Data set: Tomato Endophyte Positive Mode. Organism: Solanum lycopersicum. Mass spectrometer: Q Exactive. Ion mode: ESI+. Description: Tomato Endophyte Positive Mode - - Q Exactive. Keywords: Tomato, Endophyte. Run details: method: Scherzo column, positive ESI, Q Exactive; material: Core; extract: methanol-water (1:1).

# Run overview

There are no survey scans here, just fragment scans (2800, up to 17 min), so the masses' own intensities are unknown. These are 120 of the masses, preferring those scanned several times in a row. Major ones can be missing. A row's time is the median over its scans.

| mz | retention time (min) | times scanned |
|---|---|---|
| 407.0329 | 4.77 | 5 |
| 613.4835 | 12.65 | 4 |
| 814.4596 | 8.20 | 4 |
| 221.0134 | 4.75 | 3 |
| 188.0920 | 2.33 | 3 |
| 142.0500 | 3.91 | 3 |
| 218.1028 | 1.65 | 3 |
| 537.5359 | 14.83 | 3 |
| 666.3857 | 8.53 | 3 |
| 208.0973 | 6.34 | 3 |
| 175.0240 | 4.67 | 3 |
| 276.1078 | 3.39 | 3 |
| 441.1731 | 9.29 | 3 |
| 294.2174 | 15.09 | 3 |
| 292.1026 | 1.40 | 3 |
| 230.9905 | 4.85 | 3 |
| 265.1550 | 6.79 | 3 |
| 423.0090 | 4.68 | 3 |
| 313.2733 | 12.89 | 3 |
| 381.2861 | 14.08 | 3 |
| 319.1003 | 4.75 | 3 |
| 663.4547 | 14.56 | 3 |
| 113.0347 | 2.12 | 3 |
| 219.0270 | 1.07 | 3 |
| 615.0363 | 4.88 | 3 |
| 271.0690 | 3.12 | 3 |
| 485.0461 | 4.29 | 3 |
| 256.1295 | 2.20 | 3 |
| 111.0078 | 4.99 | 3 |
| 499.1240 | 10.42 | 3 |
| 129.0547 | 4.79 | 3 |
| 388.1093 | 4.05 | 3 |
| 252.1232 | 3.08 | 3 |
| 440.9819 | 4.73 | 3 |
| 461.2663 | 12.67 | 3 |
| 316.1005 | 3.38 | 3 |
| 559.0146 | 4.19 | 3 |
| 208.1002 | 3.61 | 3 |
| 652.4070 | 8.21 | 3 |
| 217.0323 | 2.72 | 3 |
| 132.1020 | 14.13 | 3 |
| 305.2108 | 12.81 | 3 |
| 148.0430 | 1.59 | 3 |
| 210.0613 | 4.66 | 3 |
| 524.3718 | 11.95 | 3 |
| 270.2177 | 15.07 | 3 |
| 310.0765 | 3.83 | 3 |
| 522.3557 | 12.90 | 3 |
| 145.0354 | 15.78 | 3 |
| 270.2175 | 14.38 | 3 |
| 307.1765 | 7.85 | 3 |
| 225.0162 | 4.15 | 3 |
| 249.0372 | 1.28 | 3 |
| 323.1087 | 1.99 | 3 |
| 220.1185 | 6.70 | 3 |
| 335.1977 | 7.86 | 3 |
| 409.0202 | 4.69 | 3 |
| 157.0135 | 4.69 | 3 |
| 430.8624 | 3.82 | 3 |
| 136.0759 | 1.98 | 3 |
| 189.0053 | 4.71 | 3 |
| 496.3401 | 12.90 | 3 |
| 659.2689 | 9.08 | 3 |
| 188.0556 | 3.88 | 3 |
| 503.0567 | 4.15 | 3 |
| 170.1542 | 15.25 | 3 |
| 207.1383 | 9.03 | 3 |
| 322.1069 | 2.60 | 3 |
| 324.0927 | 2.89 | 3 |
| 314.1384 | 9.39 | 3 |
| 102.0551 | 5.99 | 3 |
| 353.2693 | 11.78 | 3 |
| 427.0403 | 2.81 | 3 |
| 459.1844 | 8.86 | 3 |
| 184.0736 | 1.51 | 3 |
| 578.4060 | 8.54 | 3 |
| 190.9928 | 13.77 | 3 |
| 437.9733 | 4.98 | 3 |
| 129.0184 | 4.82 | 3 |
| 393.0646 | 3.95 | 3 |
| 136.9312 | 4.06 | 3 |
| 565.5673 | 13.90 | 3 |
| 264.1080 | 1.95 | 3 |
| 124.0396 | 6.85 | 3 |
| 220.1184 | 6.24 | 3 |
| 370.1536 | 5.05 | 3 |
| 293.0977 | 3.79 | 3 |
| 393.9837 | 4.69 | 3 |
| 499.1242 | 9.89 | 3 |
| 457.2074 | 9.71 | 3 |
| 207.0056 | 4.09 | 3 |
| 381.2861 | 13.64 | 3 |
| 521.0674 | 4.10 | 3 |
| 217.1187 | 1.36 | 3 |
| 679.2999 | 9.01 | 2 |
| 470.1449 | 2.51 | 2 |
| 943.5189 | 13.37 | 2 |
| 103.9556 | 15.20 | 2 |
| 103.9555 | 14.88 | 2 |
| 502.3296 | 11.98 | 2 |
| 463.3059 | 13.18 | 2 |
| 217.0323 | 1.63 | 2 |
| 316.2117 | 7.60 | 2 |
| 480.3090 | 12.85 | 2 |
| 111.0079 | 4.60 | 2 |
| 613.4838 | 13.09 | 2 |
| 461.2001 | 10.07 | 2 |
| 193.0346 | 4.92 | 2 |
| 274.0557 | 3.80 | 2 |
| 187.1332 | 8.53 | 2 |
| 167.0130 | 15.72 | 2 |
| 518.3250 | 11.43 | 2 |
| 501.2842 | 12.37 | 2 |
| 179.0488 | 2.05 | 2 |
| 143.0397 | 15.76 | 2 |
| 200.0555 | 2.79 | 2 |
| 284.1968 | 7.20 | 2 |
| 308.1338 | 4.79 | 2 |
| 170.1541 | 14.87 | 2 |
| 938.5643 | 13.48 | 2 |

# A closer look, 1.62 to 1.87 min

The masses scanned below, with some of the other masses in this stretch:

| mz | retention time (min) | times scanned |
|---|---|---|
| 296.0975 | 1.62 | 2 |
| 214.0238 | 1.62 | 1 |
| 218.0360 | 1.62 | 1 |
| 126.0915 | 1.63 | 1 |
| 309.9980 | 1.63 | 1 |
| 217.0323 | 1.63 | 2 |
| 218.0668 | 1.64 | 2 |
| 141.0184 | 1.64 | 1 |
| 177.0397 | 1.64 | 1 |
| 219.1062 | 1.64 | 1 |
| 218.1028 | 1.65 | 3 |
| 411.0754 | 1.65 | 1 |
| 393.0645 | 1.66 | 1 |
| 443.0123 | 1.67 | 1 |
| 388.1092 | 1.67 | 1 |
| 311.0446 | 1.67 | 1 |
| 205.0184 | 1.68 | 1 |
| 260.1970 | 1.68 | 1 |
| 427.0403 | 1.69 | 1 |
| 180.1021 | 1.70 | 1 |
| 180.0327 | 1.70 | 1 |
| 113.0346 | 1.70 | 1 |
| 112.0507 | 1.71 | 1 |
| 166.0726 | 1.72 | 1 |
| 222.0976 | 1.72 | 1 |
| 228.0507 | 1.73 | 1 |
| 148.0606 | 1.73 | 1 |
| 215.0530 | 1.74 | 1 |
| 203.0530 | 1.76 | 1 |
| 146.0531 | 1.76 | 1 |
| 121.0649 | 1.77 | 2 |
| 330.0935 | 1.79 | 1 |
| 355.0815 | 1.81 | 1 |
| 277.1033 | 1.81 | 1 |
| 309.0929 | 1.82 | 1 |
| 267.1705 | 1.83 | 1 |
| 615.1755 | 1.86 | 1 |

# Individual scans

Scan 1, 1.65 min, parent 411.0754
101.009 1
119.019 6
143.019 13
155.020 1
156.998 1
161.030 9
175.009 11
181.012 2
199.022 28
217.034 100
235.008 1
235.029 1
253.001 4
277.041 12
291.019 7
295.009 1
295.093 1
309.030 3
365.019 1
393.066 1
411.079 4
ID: Ion formula C12H20NaO14+; adduct and structure open. This ion alone may not settle the call.

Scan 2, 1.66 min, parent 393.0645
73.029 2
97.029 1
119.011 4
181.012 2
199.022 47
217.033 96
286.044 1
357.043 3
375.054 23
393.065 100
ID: Tentatively Digalacturonate, O=C(O)C1OC(OC2C(C(=O)O)OC(O)C(O)C2O)C(O)C(O)C1O or a related isomer (C12H18O13, [M+Na]+). Confidence 0.69.
Peak formulas, by exact mass: 393.065 precursor; 375.054 C12H16NaO12+ (H2O lost); 217.033 C6H10NaO7+; 199.022 C6H8NaO6+; 119.011 C5H4NaO2+

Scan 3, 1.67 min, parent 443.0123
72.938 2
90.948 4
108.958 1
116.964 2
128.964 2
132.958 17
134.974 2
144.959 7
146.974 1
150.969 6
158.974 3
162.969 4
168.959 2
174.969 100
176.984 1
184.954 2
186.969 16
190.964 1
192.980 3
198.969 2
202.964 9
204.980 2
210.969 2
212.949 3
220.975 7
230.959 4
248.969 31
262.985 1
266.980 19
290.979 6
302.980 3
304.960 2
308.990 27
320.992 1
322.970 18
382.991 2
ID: Reads as inorganic or metal-containing ion. Confidence 0.80.

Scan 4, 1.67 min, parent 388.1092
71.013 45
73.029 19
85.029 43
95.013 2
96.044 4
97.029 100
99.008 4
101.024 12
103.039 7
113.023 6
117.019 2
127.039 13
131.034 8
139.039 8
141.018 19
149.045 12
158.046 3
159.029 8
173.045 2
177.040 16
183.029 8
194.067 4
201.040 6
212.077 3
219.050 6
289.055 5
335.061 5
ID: Appears at about the same time as scan 2, and the two masses fit one molecule, C12H18O13, as [M+Na]+ there and [M+NH4]+ here. The ion is then C12H22NO13+.
Structure candidates for C12H18O13 [M+NH4]+, most likely first: O=CC(O)C(O)C(O)C(O)C(=O)OC(C=O)C(O)C(O)C(O)C(=O)O (0.23); Digalacturonate, O=C(O)C1OC(OC2C(C(=O)O)OC(O)C(O)C2O)C(O)C(O)C1O (0.17); not listed (0.60)
Peak formulas, by exact mass: 335.061 C12H15O11+ (2 H2O + NH3 lost); 289.055 C11H13O9+; 219.050 C8H11O7+; 201.040 C8H9O6+; 183.029 C8H7O5+; 177.040 C6H9O6+; 159.029 C6H7O5+; 149.045 C5H9O5+; 141.018 C6H5O4+; 139.039 C7H7O3+; 131.034 C5H7O4+; 127.039 C6H7O3+; 113.023 C5H5O3+; 103.039 C4H7O3+; 101.024 C4H5O3+; 99.008 C4H3O3+; 97.029 C5H5O2+; 85.029 C4H5O2+; 73.029 C3H5O2+; 71.013 C3H3O2+

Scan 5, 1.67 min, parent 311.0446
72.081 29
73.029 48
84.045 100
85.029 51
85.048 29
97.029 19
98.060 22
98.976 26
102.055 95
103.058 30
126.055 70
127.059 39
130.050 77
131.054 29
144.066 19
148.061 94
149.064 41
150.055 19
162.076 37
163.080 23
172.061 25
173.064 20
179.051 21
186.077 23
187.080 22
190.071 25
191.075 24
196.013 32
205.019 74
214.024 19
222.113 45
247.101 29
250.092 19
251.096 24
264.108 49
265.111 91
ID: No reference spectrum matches. Formula: undetermined. Fragments with one fitting formula: 130.050 C5H8NO3+, 126.055 C6H8NO2+, 102.055 C4H8NO2+, 98.060 C5H8NO+, 97.029 C5H5O2+, 85.029 C4H5O2+, 84.045 C4H6NO+, 73.029 C3H5O2+, 72.081 C4H10N+.

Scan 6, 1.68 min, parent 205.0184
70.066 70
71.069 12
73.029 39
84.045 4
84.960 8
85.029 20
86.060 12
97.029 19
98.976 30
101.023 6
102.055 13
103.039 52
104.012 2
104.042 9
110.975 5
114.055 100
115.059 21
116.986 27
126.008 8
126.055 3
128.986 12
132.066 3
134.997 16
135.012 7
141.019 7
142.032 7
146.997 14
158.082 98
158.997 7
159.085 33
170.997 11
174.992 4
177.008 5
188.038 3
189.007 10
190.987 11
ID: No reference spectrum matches. Formula: undetermined. Fragments with one fitting formula: 103.039 C4H7O3+, 101.023 C4H5O3+, 97.029 C5H5O2+, 85.029 C4H5O2+, 73.029 C3H5O2+.

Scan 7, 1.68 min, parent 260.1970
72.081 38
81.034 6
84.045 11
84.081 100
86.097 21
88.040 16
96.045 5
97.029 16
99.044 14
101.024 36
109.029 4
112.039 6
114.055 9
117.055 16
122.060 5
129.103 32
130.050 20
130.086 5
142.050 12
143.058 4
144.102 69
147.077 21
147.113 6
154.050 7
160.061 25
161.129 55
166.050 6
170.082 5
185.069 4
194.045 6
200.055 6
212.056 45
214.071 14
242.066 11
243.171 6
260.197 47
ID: Tentatively H-Lys-Leu-OH, CC(C)CC(NC(=O)C(N)CCCCN)C(=O)O or a related isomer (C12H25N3O3, [M+H]+). Confidence 0.56. Likely class: Carboxylic acids and derivatives.
Peak formulas, by exact mass: 260.197 precursor; 243.171 C12H23N2O3+ (NH3 lost); 161.129 C7H17N2O2+ (C5H9NO lost); 147.113 C6H15N2O2+; 147.077 C5H11N2O3+; 144.102 C7H14NO2+; 142.050 C6H8NO3+; 130.086 C6H12NO2+; 130.050 C5H8NO3+; 129.103 C6H13N2O+; 122.060 C7H8NO+; 117.055 C5H9O3+; 114.055 C5H8NO2+; 112.039 C5H6NO2+; 101.024 C4H5O3+; 99.044 C5H7O2+; 97.029 C5H5O2+; 96.045 C5H6NO+; 88.040 C3H6NO2+; 86.097 C5H12N+; 84.081 C5H10N+; 84.045 C4H6NO+; 81.034 C5H5O+; 72.081 C4H10N+

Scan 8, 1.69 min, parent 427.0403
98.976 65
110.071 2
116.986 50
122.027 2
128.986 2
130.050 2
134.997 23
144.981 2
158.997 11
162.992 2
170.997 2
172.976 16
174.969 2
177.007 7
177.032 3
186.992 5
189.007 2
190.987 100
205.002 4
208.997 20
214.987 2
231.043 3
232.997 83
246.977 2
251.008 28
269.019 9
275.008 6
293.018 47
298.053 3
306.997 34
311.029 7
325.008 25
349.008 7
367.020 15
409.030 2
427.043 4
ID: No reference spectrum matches. Formula candidates: C10H21O14P2+ 0.66; C11H15N4O12S+ 0.23. If right, neutral C10H20O14P2, [M+H]+. Under C10H21O14P2+: fragment formulas: 367.020 C8H17O12P2+, 349.008 C8H15O11P2+, 325.008 C6H15O11P2+, 311.029 C6H17O10P2+, 306.997 C6H13O10P2+, 293.018 C6H15O9P2+, 275.008 C6H13O8P2+, 269.019 C4H15O9P2+, 251.008 C4H13O8P2+, 232.997 C4H11O7P2+, 208.997 C2H11O7P2+, 205.002 C3H11O6P2+, 190.987 C2H9O6P2+, 186.992 C3H9O5P2+, 177.007 C2H11O5P2+, 172.976 C2H7O5P2+, 158.997 C2H9O4P2+, 116.986 H7O3P2+. Precursor loses C2H4O2 to 367.020, C6H8O6 to 251.008.

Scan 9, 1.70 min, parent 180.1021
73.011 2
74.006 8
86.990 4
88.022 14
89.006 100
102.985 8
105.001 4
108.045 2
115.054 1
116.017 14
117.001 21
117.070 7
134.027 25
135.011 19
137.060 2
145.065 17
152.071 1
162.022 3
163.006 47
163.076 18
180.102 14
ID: Ion formula C10H14NO2+; adduct and structure open. Much of the strong signal is not assigned to this ion.

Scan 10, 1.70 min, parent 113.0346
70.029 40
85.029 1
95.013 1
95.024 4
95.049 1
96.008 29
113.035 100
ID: [M+H]+ of C4H4N2O2, probably Uracil, O=c1cc[nH]c(=O)[nH]1. Confidence 0.79. Likely class: Diazines.
Structure candidates for C4H4N2O2 [M+H]+, most likely first: Uracil, O=c1cc[nH]c(=O)[nH]1 (0.79); not listed (0.21)
Peak formulas, by exact mass: 113.035 precursor; 96.008 C4H2NO2+ (NH3 lost); 95.024 C4H3N2O+ (H2O lost); 70.029 C3H4NO+ (HNCO lost)

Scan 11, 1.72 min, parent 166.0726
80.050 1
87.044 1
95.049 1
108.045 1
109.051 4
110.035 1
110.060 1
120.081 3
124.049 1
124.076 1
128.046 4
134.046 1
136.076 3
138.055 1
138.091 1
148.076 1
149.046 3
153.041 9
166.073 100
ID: C6H8N5O+; most likely C6H7N5O as [M+H]+. No structure assigned.

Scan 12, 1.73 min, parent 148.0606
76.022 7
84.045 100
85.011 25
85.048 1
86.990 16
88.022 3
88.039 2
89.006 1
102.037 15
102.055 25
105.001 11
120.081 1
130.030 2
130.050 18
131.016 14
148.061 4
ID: [M+H]+ of C5H9NO4, probably glutamic acid, NC(CCC(=O)O)C(=O)O. Confidence 0.72. Likely class: Carboxylic acids and derivatives.
Structure candidates for C5H9NO4 [M+H]+, most likely first: glutamic acid, NC(CCC(=O)O)C(=O)O (0.72); 4-amino-4-formyloxybutanoic acid, NC(CCC(=O)O)OC=O (0.03); 3-hydroxypropionyl glycine, O=C(O)CNC(=O)CCO (in silico) (0.03); not listed (0.22)
Peak formulas, by exact mass: 148.061 precursor; 130.050 C5H8NO3+ (H2O lost); 102.055 C4H8NO2+ (CH2O2 lost); 84.045 C4H6NO+ (CH2O2 + H2O lost)

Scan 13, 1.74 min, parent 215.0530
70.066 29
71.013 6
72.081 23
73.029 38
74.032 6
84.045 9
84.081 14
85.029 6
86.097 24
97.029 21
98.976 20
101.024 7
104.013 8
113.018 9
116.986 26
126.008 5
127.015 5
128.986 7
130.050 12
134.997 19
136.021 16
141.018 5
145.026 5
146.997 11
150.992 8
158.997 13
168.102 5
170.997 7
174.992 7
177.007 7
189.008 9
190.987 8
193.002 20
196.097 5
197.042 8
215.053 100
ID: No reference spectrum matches. Formula: undetermined. Precursor loses H2O to 197.042. Fragments with one fitting formula: 101.024 C4H5O3+, 85.029 C4H5O2+, 84.045 C4H6NO+, 73.029 C3H5O2+, 71.013 C3H3O2+.

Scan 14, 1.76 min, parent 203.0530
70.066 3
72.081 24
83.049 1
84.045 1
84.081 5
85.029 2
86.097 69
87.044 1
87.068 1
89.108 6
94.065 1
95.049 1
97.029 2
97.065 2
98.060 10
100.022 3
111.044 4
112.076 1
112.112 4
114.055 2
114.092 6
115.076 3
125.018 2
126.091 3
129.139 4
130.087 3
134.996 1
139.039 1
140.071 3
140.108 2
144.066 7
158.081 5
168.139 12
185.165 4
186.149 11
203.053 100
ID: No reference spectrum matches. Formula: undetermined. Fragments with one fitting formula: 98.060 C5H8NO+.

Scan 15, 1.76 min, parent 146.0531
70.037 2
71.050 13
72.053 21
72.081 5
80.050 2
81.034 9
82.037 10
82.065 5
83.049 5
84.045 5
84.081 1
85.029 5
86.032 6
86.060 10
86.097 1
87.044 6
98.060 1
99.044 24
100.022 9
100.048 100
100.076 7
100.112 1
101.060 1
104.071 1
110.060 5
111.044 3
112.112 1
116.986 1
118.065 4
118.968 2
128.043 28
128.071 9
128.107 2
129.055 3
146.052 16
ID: Ion formula C6H9O4+; adduct and structure open. What was isolated is the M+1 isotope of that ion.

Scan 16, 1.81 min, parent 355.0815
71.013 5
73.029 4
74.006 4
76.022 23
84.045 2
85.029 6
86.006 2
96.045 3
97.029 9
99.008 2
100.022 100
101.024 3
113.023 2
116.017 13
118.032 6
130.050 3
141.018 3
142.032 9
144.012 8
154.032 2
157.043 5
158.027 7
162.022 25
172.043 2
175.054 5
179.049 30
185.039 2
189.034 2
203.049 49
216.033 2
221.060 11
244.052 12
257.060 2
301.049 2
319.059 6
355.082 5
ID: Tentative composition C11H19N2O9S+. Confidence 0.53. Likely class: Carboxylic acids and derivatives.
Peak formulas, by exact mass: 355.082 precursor; 319.059 C11H15N2O7S+ (2 H2O lost); 244.052 C9H12N2O4S+•; 221.060 C7H13N2O4S+; 203.049 C7H11N2O3S+; 179.049 C5H11N2O3S+; 175.054 C6H11N2O2S+; 162.022 C5H8NO3S+; 158.027 C6H8NO2S+; 157.043 C6H9N2OS+; 144.012 C5H6NO2S+; 142.032 C6H8NOS+; 118.032 C4H8NOS+; 116.017 C4H6NOS+; 100.022 C4H6NS+; 97.029 C5H5O2+; 85.029 C4H5O2+; 76.022 C2H6NS+; 71.013 C3H3O2+

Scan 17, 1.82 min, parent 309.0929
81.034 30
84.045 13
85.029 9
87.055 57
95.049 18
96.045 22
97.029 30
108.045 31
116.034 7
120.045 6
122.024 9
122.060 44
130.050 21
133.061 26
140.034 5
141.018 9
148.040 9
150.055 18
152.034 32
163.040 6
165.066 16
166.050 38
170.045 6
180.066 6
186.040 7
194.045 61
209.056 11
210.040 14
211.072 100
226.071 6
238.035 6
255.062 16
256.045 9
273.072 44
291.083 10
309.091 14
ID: C10H17N2O9+; most likely C10H16N2O9 as [M+H]+. No structure assigned. Confidence 0.72.
Structure candidates for C10H16N2O9 [M+H]+, most likely first: NC(=O)CC(NC(=O)C1OC(O)C(O)C(O)C1O)C(=O)O (in silico) (0.15); not listed (0.85)
Peak formulas, by exact mass: 309.091 precursor; 291.083 C10H15N2O8+ (H2O lost); 273.072 C10H13N2O7+ (2 H2O lost); 256.045 C10H10NO7+ (2 H2O + NH3 lost); 255.062 C10H11N2O6+ (3 H2O lost); 238.035 C10H8NO6+; 211.072 C9H11N2O4+; 210.040 C9H8NO5+; 209.056 C9H9N2O4+; 194.045 C9H8NO4+; 186.040 C7H8NO5+; 180.066 C9H10NO3+; 170.045 C7H8NO4+; 166.050 C8H8NO3+; 165.066 C8H9N2O2+; 152.034 C7H6NO3+; 150.055 C8H8NO2+; 148.040 C8H6NO2+; 141.018 C6H5O4+; 140.034 C6H6NO3+; 133.061 C4H9N2O3+; 130.050 C5H8NO3+; 122.060 C7H8NO+; 122.024 C6H4NO2+; 120.045 C7H6NO+; 116.034 C4H6NO3+; 108.045 C6H6NO+; 97.029 C5H5O2+; 96.045 C5H6NO+; 95.049 C6H7O+; 87.055 C3H7N2O+; 85.029 C4H5O2+; 84.045 C4H6NO+; 81.034 C5H5O+

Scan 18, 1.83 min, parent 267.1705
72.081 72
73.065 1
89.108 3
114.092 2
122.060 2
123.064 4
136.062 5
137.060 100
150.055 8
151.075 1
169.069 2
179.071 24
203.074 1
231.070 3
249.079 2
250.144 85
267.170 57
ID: Tentatively COc1cc(CCC(=O)NCCCCN)ccc1O or a related isomer (C14H22N2O3, [M+H]+). Confidence 0.53. Likely class: Phenols.
Structure candidates for C14H22N2O3 [M+H]+, most likely first: COc1cc(CCC(=O)NCCCCN)ccc1O (0.45); not listed (0.55)
Peak formulas, by exact mass: 267.170 precursor; 250.144 C14H20NO3+ (NH3 lost); 179.071 C10H11O3+ (C4H12N2 lost); 150.055 C8H8NO2+; 137.060 C8H9O2+; 72.081 C4H10N+

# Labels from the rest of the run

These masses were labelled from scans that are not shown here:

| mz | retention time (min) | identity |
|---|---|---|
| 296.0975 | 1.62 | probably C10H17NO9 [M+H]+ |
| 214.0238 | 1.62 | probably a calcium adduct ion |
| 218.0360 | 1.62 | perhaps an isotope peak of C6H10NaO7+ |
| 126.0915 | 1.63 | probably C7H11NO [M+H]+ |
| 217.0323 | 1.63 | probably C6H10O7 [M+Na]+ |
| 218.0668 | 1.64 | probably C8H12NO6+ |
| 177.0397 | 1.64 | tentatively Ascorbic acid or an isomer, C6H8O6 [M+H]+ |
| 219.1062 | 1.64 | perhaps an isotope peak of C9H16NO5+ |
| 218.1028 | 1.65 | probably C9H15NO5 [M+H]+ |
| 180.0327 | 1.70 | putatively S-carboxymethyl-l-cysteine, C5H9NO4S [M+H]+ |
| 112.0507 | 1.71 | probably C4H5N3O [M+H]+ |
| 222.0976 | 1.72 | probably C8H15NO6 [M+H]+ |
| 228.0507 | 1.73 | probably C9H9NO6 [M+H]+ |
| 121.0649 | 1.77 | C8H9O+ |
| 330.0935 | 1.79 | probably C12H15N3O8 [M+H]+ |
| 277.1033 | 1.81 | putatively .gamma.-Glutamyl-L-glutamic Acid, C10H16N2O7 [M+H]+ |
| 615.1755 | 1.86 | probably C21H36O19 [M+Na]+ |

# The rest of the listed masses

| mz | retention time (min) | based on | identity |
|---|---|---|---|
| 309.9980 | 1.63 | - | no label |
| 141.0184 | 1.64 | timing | probably [M+H-2H2O]+ of the molecule that gives 177.0397 (tentatively Ascorbic acid or an isomer) |
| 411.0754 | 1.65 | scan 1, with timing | probably [2M+Na]+ of the molecule that gives 217.0323 (C6H10O7) |
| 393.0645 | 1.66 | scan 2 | tentatively Digalacturonate or an isomer, C12H18O13 [M+Na]+ |
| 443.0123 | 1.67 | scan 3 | probably an inorganic or metal-containing ion |
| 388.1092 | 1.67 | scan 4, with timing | probably [M+NH4]+ of the molecule that gives 393.0645 (tentatively Digalacturonate or an isomer) |
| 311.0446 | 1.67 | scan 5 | no label |
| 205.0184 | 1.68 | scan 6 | no label |
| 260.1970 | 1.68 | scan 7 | tentatively H-Lys-Leu-OH or an isomer, C12H25N3O3 [M+H]+ |
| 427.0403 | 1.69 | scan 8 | no label |
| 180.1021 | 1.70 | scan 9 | probably C10H14NO2+ (the spectrum may be mixed) |
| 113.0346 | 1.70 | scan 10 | likely Uracil, C4H4N2O2 [M+H]+ |
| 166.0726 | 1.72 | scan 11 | probably C6H7N5O [M+H]+ |
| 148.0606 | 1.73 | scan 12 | likely glutamic acid, C5H9NO4 [M+H]+ |
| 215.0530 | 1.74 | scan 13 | no label |
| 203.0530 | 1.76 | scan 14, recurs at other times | no label (perhaps background, or a peak's tail) |
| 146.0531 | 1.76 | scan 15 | perhaps an isotope peak of C6H9O4+ |
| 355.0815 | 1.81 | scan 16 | tentatively C11H19N2O9S+ |
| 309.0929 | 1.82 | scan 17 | probably C10H16N2O9 [M+H]+ |
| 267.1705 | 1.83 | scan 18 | tentatively COc1cc(CCC(=O)NCCCCN)ccc1O or an isomer, C14H22N2O3 [M+H]+ |

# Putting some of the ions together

- At 1.63 min, 2 masses probably come from one molecule, C6H10O7: 217.0323 [M+Na]+ and 411.0754 [2M+Na]+.
- At 1.64 min, 2 masses probably come from one molecule, tentatively Ascorbic acid or an isomer (C6H8O6): 177.0397 [M+H]+ and 141.0184 [M+H-2H2O]+.
- At 1.66 min, 2 masses probably come from one molecule, tentatively Digalacturonate or an isomer (C12H18O13): 393.0645 [M+Na]+ and 388.1092 [M+NH4]+.